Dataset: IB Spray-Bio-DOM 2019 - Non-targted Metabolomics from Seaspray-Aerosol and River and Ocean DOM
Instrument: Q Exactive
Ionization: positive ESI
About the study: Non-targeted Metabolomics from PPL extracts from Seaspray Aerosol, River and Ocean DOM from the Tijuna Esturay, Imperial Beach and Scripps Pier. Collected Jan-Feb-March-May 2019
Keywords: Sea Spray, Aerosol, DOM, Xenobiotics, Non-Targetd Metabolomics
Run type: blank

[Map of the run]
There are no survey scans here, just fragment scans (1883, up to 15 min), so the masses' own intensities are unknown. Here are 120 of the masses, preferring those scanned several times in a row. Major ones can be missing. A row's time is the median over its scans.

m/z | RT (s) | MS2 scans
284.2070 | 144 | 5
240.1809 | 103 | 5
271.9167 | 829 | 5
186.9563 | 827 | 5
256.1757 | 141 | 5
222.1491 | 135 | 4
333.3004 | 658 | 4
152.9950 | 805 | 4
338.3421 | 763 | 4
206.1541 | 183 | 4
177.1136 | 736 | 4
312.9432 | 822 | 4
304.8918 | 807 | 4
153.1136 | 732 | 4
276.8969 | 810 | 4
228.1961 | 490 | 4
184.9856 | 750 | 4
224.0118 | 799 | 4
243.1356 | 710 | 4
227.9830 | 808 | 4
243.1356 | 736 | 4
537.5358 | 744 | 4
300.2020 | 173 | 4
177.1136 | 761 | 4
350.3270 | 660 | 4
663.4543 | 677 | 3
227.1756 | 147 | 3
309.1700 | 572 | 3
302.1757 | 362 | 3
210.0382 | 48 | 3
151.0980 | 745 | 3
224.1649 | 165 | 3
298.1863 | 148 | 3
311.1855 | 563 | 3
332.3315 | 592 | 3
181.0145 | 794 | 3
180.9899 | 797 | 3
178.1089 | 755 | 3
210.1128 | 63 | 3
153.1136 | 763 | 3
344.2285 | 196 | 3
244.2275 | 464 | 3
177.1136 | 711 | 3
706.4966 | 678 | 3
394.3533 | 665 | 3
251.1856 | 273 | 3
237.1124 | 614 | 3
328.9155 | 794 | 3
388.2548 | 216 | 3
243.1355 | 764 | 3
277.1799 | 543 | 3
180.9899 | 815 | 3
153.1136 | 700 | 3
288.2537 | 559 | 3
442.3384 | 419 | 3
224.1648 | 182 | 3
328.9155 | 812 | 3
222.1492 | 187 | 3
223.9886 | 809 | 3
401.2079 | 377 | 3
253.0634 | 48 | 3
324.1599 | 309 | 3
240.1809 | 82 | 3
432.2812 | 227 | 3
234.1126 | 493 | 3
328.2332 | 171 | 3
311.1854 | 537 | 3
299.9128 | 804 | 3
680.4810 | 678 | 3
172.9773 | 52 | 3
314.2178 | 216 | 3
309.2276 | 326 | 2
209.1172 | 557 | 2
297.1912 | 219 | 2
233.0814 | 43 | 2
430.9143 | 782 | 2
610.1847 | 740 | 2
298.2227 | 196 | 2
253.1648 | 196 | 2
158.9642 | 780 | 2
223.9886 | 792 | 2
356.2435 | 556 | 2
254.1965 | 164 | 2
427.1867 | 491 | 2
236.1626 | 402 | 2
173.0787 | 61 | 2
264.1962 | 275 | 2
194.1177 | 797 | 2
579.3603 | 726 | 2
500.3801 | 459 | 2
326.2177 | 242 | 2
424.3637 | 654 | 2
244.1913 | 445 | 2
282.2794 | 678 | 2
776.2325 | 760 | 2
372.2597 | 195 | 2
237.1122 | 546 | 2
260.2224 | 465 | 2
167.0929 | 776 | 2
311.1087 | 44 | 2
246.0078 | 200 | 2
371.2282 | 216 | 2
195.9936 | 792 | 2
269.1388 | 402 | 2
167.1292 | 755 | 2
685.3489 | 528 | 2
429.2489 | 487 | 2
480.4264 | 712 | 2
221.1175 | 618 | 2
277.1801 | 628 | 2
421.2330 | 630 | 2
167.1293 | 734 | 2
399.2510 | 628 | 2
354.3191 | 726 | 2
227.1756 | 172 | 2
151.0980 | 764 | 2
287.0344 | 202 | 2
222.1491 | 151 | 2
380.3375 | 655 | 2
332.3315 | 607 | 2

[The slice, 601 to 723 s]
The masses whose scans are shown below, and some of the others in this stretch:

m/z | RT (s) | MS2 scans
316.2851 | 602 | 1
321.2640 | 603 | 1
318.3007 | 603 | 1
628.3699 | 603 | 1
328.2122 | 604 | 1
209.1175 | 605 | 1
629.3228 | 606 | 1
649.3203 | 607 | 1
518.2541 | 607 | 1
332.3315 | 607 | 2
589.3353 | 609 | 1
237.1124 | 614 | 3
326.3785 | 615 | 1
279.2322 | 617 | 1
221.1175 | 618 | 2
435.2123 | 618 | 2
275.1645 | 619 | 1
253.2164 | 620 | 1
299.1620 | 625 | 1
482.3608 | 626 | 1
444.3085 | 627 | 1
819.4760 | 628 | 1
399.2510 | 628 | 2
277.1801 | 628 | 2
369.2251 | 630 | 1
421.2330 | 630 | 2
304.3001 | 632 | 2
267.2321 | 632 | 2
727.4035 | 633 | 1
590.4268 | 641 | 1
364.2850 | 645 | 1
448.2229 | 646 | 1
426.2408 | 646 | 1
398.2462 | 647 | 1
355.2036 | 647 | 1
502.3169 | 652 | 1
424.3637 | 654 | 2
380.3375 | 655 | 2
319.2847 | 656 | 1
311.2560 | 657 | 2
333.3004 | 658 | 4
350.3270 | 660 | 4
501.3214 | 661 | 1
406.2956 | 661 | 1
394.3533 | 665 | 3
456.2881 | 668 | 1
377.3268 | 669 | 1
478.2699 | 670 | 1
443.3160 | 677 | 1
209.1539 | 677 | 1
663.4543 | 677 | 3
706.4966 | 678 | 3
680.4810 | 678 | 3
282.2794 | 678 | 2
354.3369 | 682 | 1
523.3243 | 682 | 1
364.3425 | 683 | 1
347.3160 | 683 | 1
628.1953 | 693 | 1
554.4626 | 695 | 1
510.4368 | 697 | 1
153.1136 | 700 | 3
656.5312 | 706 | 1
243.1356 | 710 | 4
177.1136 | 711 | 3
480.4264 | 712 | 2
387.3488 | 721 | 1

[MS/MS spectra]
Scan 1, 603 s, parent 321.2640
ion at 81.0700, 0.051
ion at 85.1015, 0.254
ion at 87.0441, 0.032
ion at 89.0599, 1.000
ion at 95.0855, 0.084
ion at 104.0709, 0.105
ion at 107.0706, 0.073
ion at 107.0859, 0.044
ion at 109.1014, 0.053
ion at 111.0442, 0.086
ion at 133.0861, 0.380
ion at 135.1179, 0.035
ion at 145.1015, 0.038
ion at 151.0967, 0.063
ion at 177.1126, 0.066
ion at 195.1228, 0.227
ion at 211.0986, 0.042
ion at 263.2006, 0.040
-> Likely formula C17H36O5 ([M+H]+, ion C17H37O5+). Likely class: Organooxygen compounds.
Ranked candidates for C17H36O5 [M+H]+:
2-[2-[2-(2-nonoxyethoxy)ethoxy]ethoxy]ethanol, CCCCCCCCCOCCOCCOCCOCCO, p=0.49
2-[2-[2-[2-(7-methyloctoxy)ethoxy]ethoxy]ethoxy]ethanol, CC(C)CCCCCCOCCOCCOCCOCCO, p=0.04
2-[2-[2-[2-(2-methyloctoxy)ethoxy]ethoxy]ethoxy]ethanol, CCCCCCC(C)COCCOCCOCCOCCO, p=0.04
2-[2-[2-[2-(3-methyloctoxy)ethoxy]ethoxy]ethoxy]ethanol, CCCCCC(C)CCOCCOCCOCCOCCO, p=0.04
2-[2-[2-[2-(6-methyloctoxy)ethoxy]ethoxy]ethoxy]ethanol, CCC(C)CCCCCOCCOCCOCCOCCO, p=0.03
not listed, p=0.36
Peak assignments:
m/z 195.1228 C8H19O5+
m/z 151.0967 C6H15O4+
m/z 111.0442 C6H7O2+
m/z 109.1014 C8H13+
m/z 107.0859 C8H11+
m/z 107.0706 C4H11O3+
m/z 95.0855 C7H11+
m/z 85.1015 C6H13+
m/z 81.0700 C6H9+

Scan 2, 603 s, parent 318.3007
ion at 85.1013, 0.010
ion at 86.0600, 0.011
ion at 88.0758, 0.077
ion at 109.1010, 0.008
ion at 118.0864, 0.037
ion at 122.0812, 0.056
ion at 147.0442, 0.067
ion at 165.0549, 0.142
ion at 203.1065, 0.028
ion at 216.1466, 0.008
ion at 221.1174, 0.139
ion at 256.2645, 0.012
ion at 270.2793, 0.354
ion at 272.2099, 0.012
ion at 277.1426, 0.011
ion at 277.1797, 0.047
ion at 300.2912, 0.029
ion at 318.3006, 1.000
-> Composition C18H40NO3+; not identified further.
Ranked candidates for C18H39NO3 [M+H]+:
N,N-bis(2-hydroxyethyl)tetradecan-1-amine oxide, CCCCCCCCCCCCCC[N+]([O-])(CCO)CCO, p=0.26
not listed, p=0.74
Peak assignments:
m/z 318.3006 C18H40NO3+ (precursor)
m/z 270.2793 C17H36NO+
m/z 122.0812 C4H12NO3+
m/z 118.0864 C5H12NO2+
m/z 88.0758 C4H10NO+

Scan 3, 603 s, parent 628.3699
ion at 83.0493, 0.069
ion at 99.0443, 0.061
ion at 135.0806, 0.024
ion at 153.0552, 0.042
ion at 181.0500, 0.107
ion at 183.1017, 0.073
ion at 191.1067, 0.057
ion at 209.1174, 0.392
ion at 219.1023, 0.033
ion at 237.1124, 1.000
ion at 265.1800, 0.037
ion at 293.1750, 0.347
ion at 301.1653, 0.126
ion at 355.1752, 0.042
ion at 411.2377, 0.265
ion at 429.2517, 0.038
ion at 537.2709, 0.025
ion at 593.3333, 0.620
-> Likely formula C32H50O11 ([M+NH4]+, ion C32H54NO11+).
Peak assignments:
m/z 593.3333 C32H49O10+
m/z 411.2377 C22H35O7+
m/z 355.1752 C18H27O7+
m/z 301.1653 C15H25O6+
m/z 293.1750 C17H25O4+
m/z 237.1124 C13H17O4+
m/z 209.1174 C12H17O3+
m/z 191.1067 C12H15O2+
m/z 183.1017 C10H15O3+
m/z 181.0500 C9H9O4+
m/z 153.0552 C8H9O3+
m/z 99.0443 C5H7O2+
m/z 83.0493 C5H7O+

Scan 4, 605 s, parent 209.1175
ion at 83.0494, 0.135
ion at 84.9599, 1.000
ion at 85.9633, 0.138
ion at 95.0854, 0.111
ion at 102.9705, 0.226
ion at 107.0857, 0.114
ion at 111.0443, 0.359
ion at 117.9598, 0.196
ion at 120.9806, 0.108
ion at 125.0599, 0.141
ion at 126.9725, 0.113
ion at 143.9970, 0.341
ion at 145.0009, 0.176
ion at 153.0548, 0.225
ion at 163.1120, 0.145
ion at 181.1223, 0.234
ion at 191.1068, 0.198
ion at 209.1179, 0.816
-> Composition C12H17O3+; not identified further.

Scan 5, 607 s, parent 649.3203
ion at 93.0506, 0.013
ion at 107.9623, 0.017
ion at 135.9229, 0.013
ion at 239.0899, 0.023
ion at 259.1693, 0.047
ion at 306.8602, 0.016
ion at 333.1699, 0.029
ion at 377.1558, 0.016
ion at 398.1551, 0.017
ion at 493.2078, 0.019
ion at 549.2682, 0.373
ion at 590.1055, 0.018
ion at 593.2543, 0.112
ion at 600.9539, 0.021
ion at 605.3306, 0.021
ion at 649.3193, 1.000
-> Formula candidates: C32H50NaO12+, score 0.31.

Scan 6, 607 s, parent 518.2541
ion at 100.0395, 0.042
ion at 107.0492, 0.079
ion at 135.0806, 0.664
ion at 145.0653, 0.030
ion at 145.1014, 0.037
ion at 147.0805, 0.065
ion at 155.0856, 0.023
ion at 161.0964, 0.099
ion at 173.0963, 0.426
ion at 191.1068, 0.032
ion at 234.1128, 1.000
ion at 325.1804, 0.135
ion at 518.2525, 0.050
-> Tentative composition C31H36NO6+.
Ranked candidates for C31H35NO6 [M+H]+:
C=CCc1ccccc1OCC(O)COc1ccc(C(C)(C)c2ccc(OCC3CNC(=O)O3)cc2)cc1 (in silico), p=0.13
not listed, p=0.87
Peak assignments:
m/z 518.2525 C31H36NO6+ (precursor)
m/z 325.1804 C21H25O3+
m/z 234.1128 C13H16NO3+
m/z 173.0963 C12H13O+
m/z 161.0964 C11H13O+
m/z 147.0805 C10H11O+
m/z 135.0806 C9H11O+
m/z 107.0492 C7H7O+
m/z 100.0395 C4H6NO2+

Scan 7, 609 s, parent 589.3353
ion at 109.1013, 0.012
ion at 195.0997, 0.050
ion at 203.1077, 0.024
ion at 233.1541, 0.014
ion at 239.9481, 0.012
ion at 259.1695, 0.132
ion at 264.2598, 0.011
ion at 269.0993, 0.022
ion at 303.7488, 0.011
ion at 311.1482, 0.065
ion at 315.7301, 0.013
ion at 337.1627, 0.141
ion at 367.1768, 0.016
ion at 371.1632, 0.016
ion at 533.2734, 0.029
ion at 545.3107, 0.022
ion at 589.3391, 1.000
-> Precursor loses C4H8 to 533.2734. By mass alone: 109.1013 C8H13+.

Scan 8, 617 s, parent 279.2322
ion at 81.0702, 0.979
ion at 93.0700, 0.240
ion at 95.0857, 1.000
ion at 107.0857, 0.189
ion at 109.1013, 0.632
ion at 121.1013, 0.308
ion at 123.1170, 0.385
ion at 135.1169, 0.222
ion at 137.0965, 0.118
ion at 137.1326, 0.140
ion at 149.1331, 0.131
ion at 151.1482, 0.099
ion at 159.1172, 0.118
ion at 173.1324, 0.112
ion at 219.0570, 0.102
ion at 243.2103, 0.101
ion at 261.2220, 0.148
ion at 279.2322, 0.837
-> Lipid FA 18:3 (C18H30O2, [M+H]+), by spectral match. Compound class: fatty acid.
Peak assignments:
m/z 279.2322 C18H31O2+ (precursor)
m/z 261.2220 C18H29O+
m/z 243.2103 C18H27+
m/z 151.1482 C11H19+
m/z 149.1331 C11H17+
m/z 137.1326 C10H17+
m/z 137.0965 C9H13O+
m/z 135.1169 C10H15+
m/z 123.1170 C9H15+
m/z 121.1013 C9H13+
m/z 109.1013 C8H13+
m/z 107.0857 C8H11+
m/z 95.0857 C7H11+
m/z 93.0700 C7H9+
m/z 81.0702 C6H9+

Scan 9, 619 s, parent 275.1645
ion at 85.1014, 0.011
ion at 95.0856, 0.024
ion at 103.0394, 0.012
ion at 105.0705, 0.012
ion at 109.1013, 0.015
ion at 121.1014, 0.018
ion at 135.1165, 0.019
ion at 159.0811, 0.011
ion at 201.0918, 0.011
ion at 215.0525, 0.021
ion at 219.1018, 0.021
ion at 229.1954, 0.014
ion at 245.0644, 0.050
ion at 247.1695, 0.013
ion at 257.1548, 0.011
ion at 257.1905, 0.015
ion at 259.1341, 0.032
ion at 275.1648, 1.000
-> Composition C17H23O3+; not identified further.
Peak assignments:
m/z 275.1648 C17H23O3+ (precursor)
m/z 259.1341 C16H19O3+
m/z 257.1548 C17H21O2+
m/z 247.1695 C16H23O2+
m/z 219.1018 C13H15O3+
m/z 201.0918 C13H13O2+
m/z 159.0811 C11H11O+
m/z 135.1165 C10H15+
m/z 121.1014 C9H13+
m/z 109.1013 C8H13+
m/z 105.0705 C8H9+
m/z 103.0394 C4H7O3+
m/z 95.0856 C7H11+
m/z 85.1014 C6H13+

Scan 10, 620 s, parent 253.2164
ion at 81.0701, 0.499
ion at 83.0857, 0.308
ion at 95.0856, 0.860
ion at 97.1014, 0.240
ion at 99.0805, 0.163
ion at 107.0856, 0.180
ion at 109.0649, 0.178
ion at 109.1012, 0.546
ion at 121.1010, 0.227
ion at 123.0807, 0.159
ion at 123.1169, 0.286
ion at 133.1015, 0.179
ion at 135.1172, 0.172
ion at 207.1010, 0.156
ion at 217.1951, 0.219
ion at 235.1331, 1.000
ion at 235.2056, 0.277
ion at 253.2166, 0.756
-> Composition C16H29O2+; not identified further.
Peak assignments:
m/z 253.2166 C16H29O2+ (precursor)
m/z 235.2056 C16H27O+
m/z 217.1951 C16H25+
m/z 135.1172 C10H15+
m/z 133.1015 C10H13+
m/z 123.1169 C9H15+
m/z 123.0807 C8H11O+
m/z 121.1010 C9H13+
m/z 109.1012 C8H13+
m/z 109.0649 C7H9O+
m/z 107.0856 C8H11+
m/z 99.0805 C6H11O+
m/z 97.1014 C7H13+
m/z 95.0856 C7H11+
m/z 83.0857 C6H11+
m/z 81.0701 C6H9+

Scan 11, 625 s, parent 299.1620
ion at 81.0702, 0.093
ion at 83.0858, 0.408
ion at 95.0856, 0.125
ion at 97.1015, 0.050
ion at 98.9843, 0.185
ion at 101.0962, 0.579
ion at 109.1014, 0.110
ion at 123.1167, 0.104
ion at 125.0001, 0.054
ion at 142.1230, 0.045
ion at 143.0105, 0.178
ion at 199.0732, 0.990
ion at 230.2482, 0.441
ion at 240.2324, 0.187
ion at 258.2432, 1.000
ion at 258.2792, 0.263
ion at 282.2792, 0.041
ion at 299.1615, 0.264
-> Composition C12H28O6P+; not identified further. Likely class: Organic phosphoric acids and derivatives.
Peak assignments:
m/z 299.1615 C12H28O6P+ (precursor)
m/z 199.0732 C6H16O5P+
m/z 143.0105 C2H8O5P+
m/z 125.0001 C2H6O4P+
m/z 123.1167 C9H15+
m/z 109.1014 C8H13+
m/z 101.0962 C6H13O+
m/z 98.9843 H4O4P+
m/z 97.1015 C7H13+
m/z 95.0856 C7H11+
m/z 83.0858 C6H11+
m/z 81.0702 C6H9+

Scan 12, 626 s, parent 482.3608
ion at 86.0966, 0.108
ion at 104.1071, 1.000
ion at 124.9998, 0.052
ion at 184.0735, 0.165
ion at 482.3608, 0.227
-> Likely the lipid LPC O-16:0 (C24H52NO6P, [M+H]+).
Peak assignments:
m/z 482.3608 C24H53NO6P+ (precursor)
m/z 184.0735 C5H15NO4P+
m/z 124.9998 C2H6O4P+
m/z 104.1071 C5H14NO+
m/z 86.0966 C5H12N+

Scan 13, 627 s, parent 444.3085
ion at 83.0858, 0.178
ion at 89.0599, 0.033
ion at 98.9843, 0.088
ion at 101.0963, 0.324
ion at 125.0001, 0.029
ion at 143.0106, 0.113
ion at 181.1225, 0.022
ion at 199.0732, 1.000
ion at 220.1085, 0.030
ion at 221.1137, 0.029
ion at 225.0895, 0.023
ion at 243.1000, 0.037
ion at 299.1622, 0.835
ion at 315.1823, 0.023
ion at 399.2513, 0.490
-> Likely formula C20H43O7P ([M+NH4]+, ion C20H47NO7P+).
Ranked candidates for C20H43O7P [M+NH4]+:
CCCCCCOCCOP(=O)(OCCOCCCC)OCCOCCCC (in silico), p=0.10
not listed, p=0.90
Peak assignments:
m/z 399.2513 C18H40O7P+
m/z 299.1622 C12H28O6P+
m/z 199.0732 C6H16O5P+
m/z 143.0106 C2H8O5P+
m/z 101.0963 C6H13O+
m/z 98.9843 H4O4P+
m/z 83.0858 C6H11+

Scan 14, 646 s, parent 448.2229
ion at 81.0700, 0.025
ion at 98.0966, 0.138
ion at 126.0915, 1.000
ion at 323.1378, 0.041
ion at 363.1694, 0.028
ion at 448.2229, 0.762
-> By mass alone: 126.0915 C7H12NO+, 98.0966 C6H12N+.

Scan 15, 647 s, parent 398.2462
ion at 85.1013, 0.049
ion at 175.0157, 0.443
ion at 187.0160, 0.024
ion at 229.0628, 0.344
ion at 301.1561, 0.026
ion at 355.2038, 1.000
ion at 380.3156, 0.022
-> Formula candidates: C21H37NO4P+, score 0.62. If C21H37NO4P+: fragment formulas: 355.2038 C19H32O4P+, 229.0628 C10H14O4P+, 175.0157 C6H8O4P+, 85.1013 C6H13+.

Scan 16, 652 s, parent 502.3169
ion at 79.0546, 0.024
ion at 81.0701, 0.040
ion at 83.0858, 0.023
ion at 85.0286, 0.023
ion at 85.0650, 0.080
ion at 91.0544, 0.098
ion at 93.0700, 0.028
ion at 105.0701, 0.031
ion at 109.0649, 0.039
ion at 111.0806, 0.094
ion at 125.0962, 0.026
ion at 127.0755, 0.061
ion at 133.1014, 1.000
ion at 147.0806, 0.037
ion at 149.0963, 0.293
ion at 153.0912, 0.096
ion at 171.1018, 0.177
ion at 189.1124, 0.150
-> C29H40O6, [M+NH4]+: CCCc1ccc(C2OC(C(O)CO)C3OC(c4ccc(CCC)cc4)OC(CCC)C3O2)cc1 or an isomer (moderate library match). Class: Benzenoids / Benzene and substituted derivatives.
Peak assignments:
m/z 189.1124 C9H17O4+
m/z 171.1018 C9H15O3+
m/z 153.0912 C9H13O2+
m/z 149.0963 C10H13O+
m/z 147.0806 C10H11O+
m/z 133.1014 C10H13+
m/z 109.0649 C7H9O+
m/z 105.0701 C8H9+
m/z 91.0544 C7H7+
m/z 85.0650 C5H9O+
m/z 79.0546 C6H7+

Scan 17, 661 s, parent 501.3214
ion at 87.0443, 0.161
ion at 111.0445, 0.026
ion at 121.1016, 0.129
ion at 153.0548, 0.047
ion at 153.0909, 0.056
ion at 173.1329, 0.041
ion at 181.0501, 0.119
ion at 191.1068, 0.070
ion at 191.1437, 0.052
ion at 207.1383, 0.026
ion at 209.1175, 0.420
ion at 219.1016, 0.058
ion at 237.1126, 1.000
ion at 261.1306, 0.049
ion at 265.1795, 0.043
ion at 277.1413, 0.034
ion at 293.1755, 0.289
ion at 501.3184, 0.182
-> Composition C30H45O6+; not identified further.
Peak assignments:
m/z 501.3184 C30H45O6+ (precursor)
m/z 293.1755 C17H25O4+
m/z 265.1795 C16H25O3+
m/z 237.1126 C13H17O4+
m/z 219.1016 C13H15O3+
m/z 209.1175 C12H17O3+
m/z 191.1437 C13H19O+
m/z 191.1068 C12H15O2+
m/z 181.0501 C9H9O4+
m/z 173.1329 C13H17+
m/z 153.0909 C9H13O2+
m/z 153.0548 C8H9O3+
m/z 121.1016 C9H13+
m/z 87.0443 C4H7O2+

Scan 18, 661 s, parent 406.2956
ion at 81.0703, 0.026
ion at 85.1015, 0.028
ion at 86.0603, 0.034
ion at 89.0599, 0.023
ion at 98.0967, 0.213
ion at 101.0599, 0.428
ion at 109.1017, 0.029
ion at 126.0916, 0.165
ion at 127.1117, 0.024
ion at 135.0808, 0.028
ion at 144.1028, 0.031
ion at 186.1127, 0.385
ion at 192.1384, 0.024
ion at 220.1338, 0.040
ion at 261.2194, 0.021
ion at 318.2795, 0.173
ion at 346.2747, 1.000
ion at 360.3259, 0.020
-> Composition C24H40NO4+; not identified further. Likely class: Phenol ethers.
Peak assignments:
m/z 346.2747 C22H36NO2+
m/z 318.2795 C21H36NO+
m/z 186.1127 C9H16NO3+
m/z 126.0916 C7H12NO+
m/z 101.0599 C5H9O2+
m/z 98.0967 C6H12N+

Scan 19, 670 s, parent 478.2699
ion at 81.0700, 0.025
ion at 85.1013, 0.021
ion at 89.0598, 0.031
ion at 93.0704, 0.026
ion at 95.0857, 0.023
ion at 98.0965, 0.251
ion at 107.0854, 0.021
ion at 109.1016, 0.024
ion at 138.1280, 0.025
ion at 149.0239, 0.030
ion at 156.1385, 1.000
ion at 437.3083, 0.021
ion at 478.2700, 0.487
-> Formula candidates: C28H36N3O4+, score 0.10. By mass alone: 156.1385 C9H18NO+, 98.0965 C6H12N+.

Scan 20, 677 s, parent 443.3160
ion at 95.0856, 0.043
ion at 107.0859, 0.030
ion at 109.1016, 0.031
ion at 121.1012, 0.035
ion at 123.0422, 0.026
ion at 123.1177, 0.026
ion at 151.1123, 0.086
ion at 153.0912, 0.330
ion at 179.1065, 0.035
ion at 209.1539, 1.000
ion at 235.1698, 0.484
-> Composition C28H43O4+; not identified further.
Peak assignments:
m/z 235.1698 C15H23O2+
m/z 209.1539 C13H21O2+
m/z 153.0912 C9H13O2+
m/z 151.1123 C10H15O+
m/z 95.0856 C7H11+

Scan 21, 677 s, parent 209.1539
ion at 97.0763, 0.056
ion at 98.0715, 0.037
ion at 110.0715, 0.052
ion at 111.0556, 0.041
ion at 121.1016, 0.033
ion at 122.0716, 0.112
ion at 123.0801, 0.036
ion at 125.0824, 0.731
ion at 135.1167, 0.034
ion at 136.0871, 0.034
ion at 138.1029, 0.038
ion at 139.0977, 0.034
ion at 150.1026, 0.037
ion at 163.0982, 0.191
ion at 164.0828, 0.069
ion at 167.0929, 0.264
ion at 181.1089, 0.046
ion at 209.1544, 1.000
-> Composition C13H21O2+; not identified further. This scan alone may not settle the call. Much of the strong signal is not assigned to this ion.

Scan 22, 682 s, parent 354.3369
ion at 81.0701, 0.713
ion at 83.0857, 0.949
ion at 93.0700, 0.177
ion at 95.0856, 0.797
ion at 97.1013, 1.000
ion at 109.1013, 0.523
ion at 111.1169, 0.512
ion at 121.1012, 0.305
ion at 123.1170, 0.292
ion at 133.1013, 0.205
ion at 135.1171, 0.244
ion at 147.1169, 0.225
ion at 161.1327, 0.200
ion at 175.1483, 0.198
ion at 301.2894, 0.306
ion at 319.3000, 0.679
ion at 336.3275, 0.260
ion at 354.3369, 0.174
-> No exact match. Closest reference: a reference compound, NCCCCCCCCCCCCCCCC(=O)C1CCCCC1 ([M+H]+ 338.3417), shifted by +15.9949 (+O). So [M+H]+ of C22H43NO2. The link is tentative.
Peak assignments:
m/z 354.3369 C22H44NO2+ (precursor)
m/z 319.3000 C22H39O+
m/z 135.1171 C10H15+
m/z 123.1170 C9H15+
m/z 121.1012 C9H13+
m/z 111.1169 C8H15+
m/z 109.1013 C8H13+
m/z 97.1013 C7H13+
m/z 95.0856 C7H11+
m/z 93.0700 C7H9+
m/z 83.0857 C6H11+
m/z 81.0701 C6H9+

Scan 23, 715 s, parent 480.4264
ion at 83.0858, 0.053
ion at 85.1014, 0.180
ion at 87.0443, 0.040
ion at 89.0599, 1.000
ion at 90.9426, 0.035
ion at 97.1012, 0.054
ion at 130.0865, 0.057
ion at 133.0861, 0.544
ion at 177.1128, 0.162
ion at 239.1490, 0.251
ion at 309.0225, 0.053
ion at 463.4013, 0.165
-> Likely formula C26H54O6 ([M+NH4]+, ion C26H58NO6+). Likely class: Organooxygen compounds.
Ranked candidates for C26H54O6 [M+NH4]+:
2-[2-[2-[2-(2-hexadecoxyethoxy)ethoxy]ethoxy]ethoxy]ethanol, CCCCCCCCCCCCCCCCOCCOCCOCCOCCOCCO, p=0.48
not listed, p=0.52
Peak assignments:
m/z 463.4013 C26H55O6+
m/z 239.1490 C10H23O6+
m/z 97.1012 C7H13+
m/z 87.0443 C4H7O2+
m/z 85.1014 C6H13+
m/z 83.0858 C6H11+

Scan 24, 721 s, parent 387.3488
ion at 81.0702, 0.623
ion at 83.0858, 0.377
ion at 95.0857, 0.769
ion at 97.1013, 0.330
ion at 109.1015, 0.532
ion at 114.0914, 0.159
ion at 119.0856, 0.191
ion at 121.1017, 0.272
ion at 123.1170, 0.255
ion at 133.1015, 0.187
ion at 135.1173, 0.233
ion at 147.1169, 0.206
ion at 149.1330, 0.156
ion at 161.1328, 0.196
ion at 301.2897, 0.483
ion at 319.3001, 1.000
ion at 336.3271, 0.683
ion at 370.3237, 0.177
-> By mass alone: 161.1328 C12H17+, 149.1330 C11H17+, 147.1169 C11H15+, 135.1173 C10H15+, 133.1015 C10H13+, 123.1170 C9H15+, 121.1017 C9H13+, 119.0856 C9H11+, 114.0914 C6H12NO+, 109.1015 C8H13+, 97.1013 C7H13+, 95.0857 C7H11+, 83.0858 C6H11+, 81.0702 C6H9+.

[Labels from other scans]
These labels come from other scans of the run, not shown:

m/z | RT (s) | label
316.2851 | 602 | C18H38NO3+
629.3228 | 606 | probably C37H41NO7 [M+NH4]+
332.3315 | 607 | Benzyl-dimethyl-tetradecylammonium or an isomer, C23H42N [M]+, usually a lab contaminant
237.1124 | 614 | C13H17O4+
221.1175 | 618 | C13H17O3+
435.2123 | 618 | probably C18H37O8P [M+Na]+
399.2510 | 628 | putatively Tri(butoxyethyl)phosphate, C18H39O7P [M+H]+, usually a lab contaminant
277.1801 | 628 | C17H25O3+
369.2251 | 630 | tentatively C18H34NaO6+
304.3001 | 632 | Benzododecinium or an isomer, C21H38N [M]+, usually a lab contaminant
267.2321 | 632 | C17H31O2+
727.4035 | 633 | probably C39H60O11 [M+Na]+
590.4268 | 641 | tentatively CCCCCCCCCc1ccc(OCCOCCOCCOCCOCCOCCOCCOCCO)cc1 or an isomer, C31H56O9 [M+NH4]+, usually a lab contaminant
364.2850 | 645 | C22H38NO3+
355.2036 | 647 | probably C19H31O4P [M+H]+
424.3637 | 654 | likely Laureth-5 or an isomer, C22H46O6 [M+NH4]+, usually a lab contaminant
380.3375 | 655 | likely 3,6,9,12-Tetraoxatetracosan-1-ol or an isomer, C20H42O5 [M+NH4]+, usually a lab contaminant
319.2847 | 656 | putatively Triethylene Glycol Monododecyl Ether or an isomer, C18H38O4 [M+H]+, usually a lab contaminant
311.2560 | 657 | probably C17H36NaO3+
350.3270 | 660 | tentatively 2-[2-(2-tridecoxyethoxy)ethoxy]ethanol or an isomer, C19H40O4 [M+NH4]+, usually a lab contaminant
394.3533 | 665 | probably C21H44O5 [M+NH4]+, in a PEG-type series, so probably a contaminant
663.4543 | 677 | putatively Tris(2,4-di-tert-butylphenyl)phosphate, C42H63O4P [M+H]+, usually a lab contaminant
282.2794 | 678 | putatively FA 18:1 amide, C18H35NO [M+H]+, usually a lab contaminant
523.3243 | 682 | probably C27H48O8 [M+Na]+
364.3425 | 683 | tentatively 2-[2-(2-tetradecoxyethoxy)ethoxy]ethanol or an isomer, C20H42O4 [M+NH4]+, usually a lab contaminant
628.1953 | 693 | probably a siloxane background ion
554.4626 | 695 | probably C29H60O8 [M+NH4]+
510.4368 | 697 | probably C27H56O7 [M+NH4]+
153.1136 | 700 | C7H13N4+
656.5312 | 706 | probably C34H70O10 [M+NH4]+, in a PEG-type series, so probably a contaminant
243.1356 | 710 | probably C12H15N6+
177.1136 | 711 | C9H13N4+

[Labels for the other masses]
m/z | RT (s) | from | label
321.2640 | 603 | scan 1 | probably C17H36O5 [M+H]+
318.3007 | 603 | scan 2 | C18H40NO3+
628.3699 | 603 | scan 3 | probably C32H50O11 [M+NH4]+
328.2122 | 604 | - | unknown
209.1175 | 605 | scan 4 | probably C12H17O3+
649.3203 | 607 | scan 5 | unknown
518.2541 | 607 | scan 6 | tentatively C31H36NO6+
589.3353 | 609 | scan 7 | unknown
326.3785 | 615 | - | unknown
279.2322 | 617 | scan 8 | putatively FA 18:3, C18H30O2 [M+H]+
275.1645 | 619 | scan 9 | C17H23O3+
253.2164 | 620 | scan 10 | C16H29O2+
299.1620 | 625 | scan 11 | C12H28O6P+
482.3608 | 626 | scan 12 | likely LPC O-16:0, C24H52NO6P [M+H]+
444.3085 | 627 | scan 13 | probably C20H43O7P [M+NH4]+
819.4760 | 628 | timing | probably [2M+Na]+ of the molecule that gives 399.2510 (putatively Tri(butoxyethyl)phosphate), usually a lab contaminant
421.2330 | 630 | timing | probably [M+Na]+ of the molecule that gives 399.2510 (putatively Tri(butoxyethyl)phosphate), usually a lab contaminant
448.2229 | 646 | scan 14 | unknown
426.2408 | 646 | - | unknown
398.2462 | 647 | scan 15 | unknown
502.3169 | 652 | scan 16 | tentatively CCCc1ccc(C2OC(C(O)CO)C3OC(c4ccc(CCC)cc4)OC(CCC)C3O2)cc1 or an isomer, C29H40O6 [M+NH4]+
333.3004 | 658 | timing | probably [M+H]+ of the molecule that gives 350.3270 (tentatively 2-[2-(2-tridecoxyethoxy)ethoxy]ethanol or an isomer), usually a lab contaminant
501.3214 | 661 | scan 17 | C30H45O6+
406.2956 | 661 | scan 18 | C24H40NO4+
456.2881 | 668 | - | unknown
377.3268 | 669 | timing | probably [M+H]+ of the molecule that gives 394.3533 (C21H44O5), in a PEG-type series, so probably a contaminant
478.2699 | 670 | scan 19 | unknown
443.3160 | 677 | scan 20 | C28H43O4+
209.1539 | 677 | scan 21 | probably C13H21O2+ (the spectrum may be mixed)
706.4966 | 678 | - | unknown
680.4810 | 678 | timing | probably [M+NH4]+ of the molecule that gives 663.4543 (putatively Tris(2,4-di-tert-butylphenyl)phosphate), usually a lab contaminant
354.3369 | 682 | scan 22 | probably C22H43NO2 [M+H]+
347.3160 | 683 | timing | probably [M+H]+ of the molecule that gives 364.3425 (tentatively 2-[2-(2-tetradecoxyethoxy)ethoxy]ethanol or an isomer), usually a lab contaminant
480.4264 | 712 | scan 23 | probably C26H54O6 [M+NH4]+, in a PEG-type series, so probably a contaminant
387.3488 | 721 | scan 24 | unknown

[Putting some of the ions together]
- At 628 s, 3 masses probably come from one molecule, putatively Tri(butoxyethyl)phosphate (C18H39O7P), usually a lab contaminant: 399.2510 [M+H]+, 421.2330 [M+Na]+ and 819.4760 [2M+Na]+.
- At 660 s, 2 masses probably come from one molecule, tentatively 2-[2-(2-tridecoxyethoxy)ethoxy]ethanol or an isomer (C19H40O4), usually a lab contaminant: 350.3270 [M+NH4]+ and 333.3004 [M+H]+.
- At 665 s, 2 masses probably come from one molecule, C21H44O5, in a PEG-type series, so probably a contaminant: 394.3533 [M+NH4]+ and 377.3268 [M+H]+.
- At 677 s, 2 masses probably come from one molecule, putatively Tris(2,4-di-tert-butylphenyl)phosphate (C42H63O4P), usually a lab contaminant: 663.4543 [M+H]+ and 680.4810 [M+NH4]+.
- At 683 s, 2 masses probably come from one molecule, tentatively 2-[2-(2-tetradecoxyethoxy)ethoxy]ethanol or an isomer (C20H42O4), usually a lab contaminant: 364.3425 [M+NH4]+ and 347.3160 [M+H]+.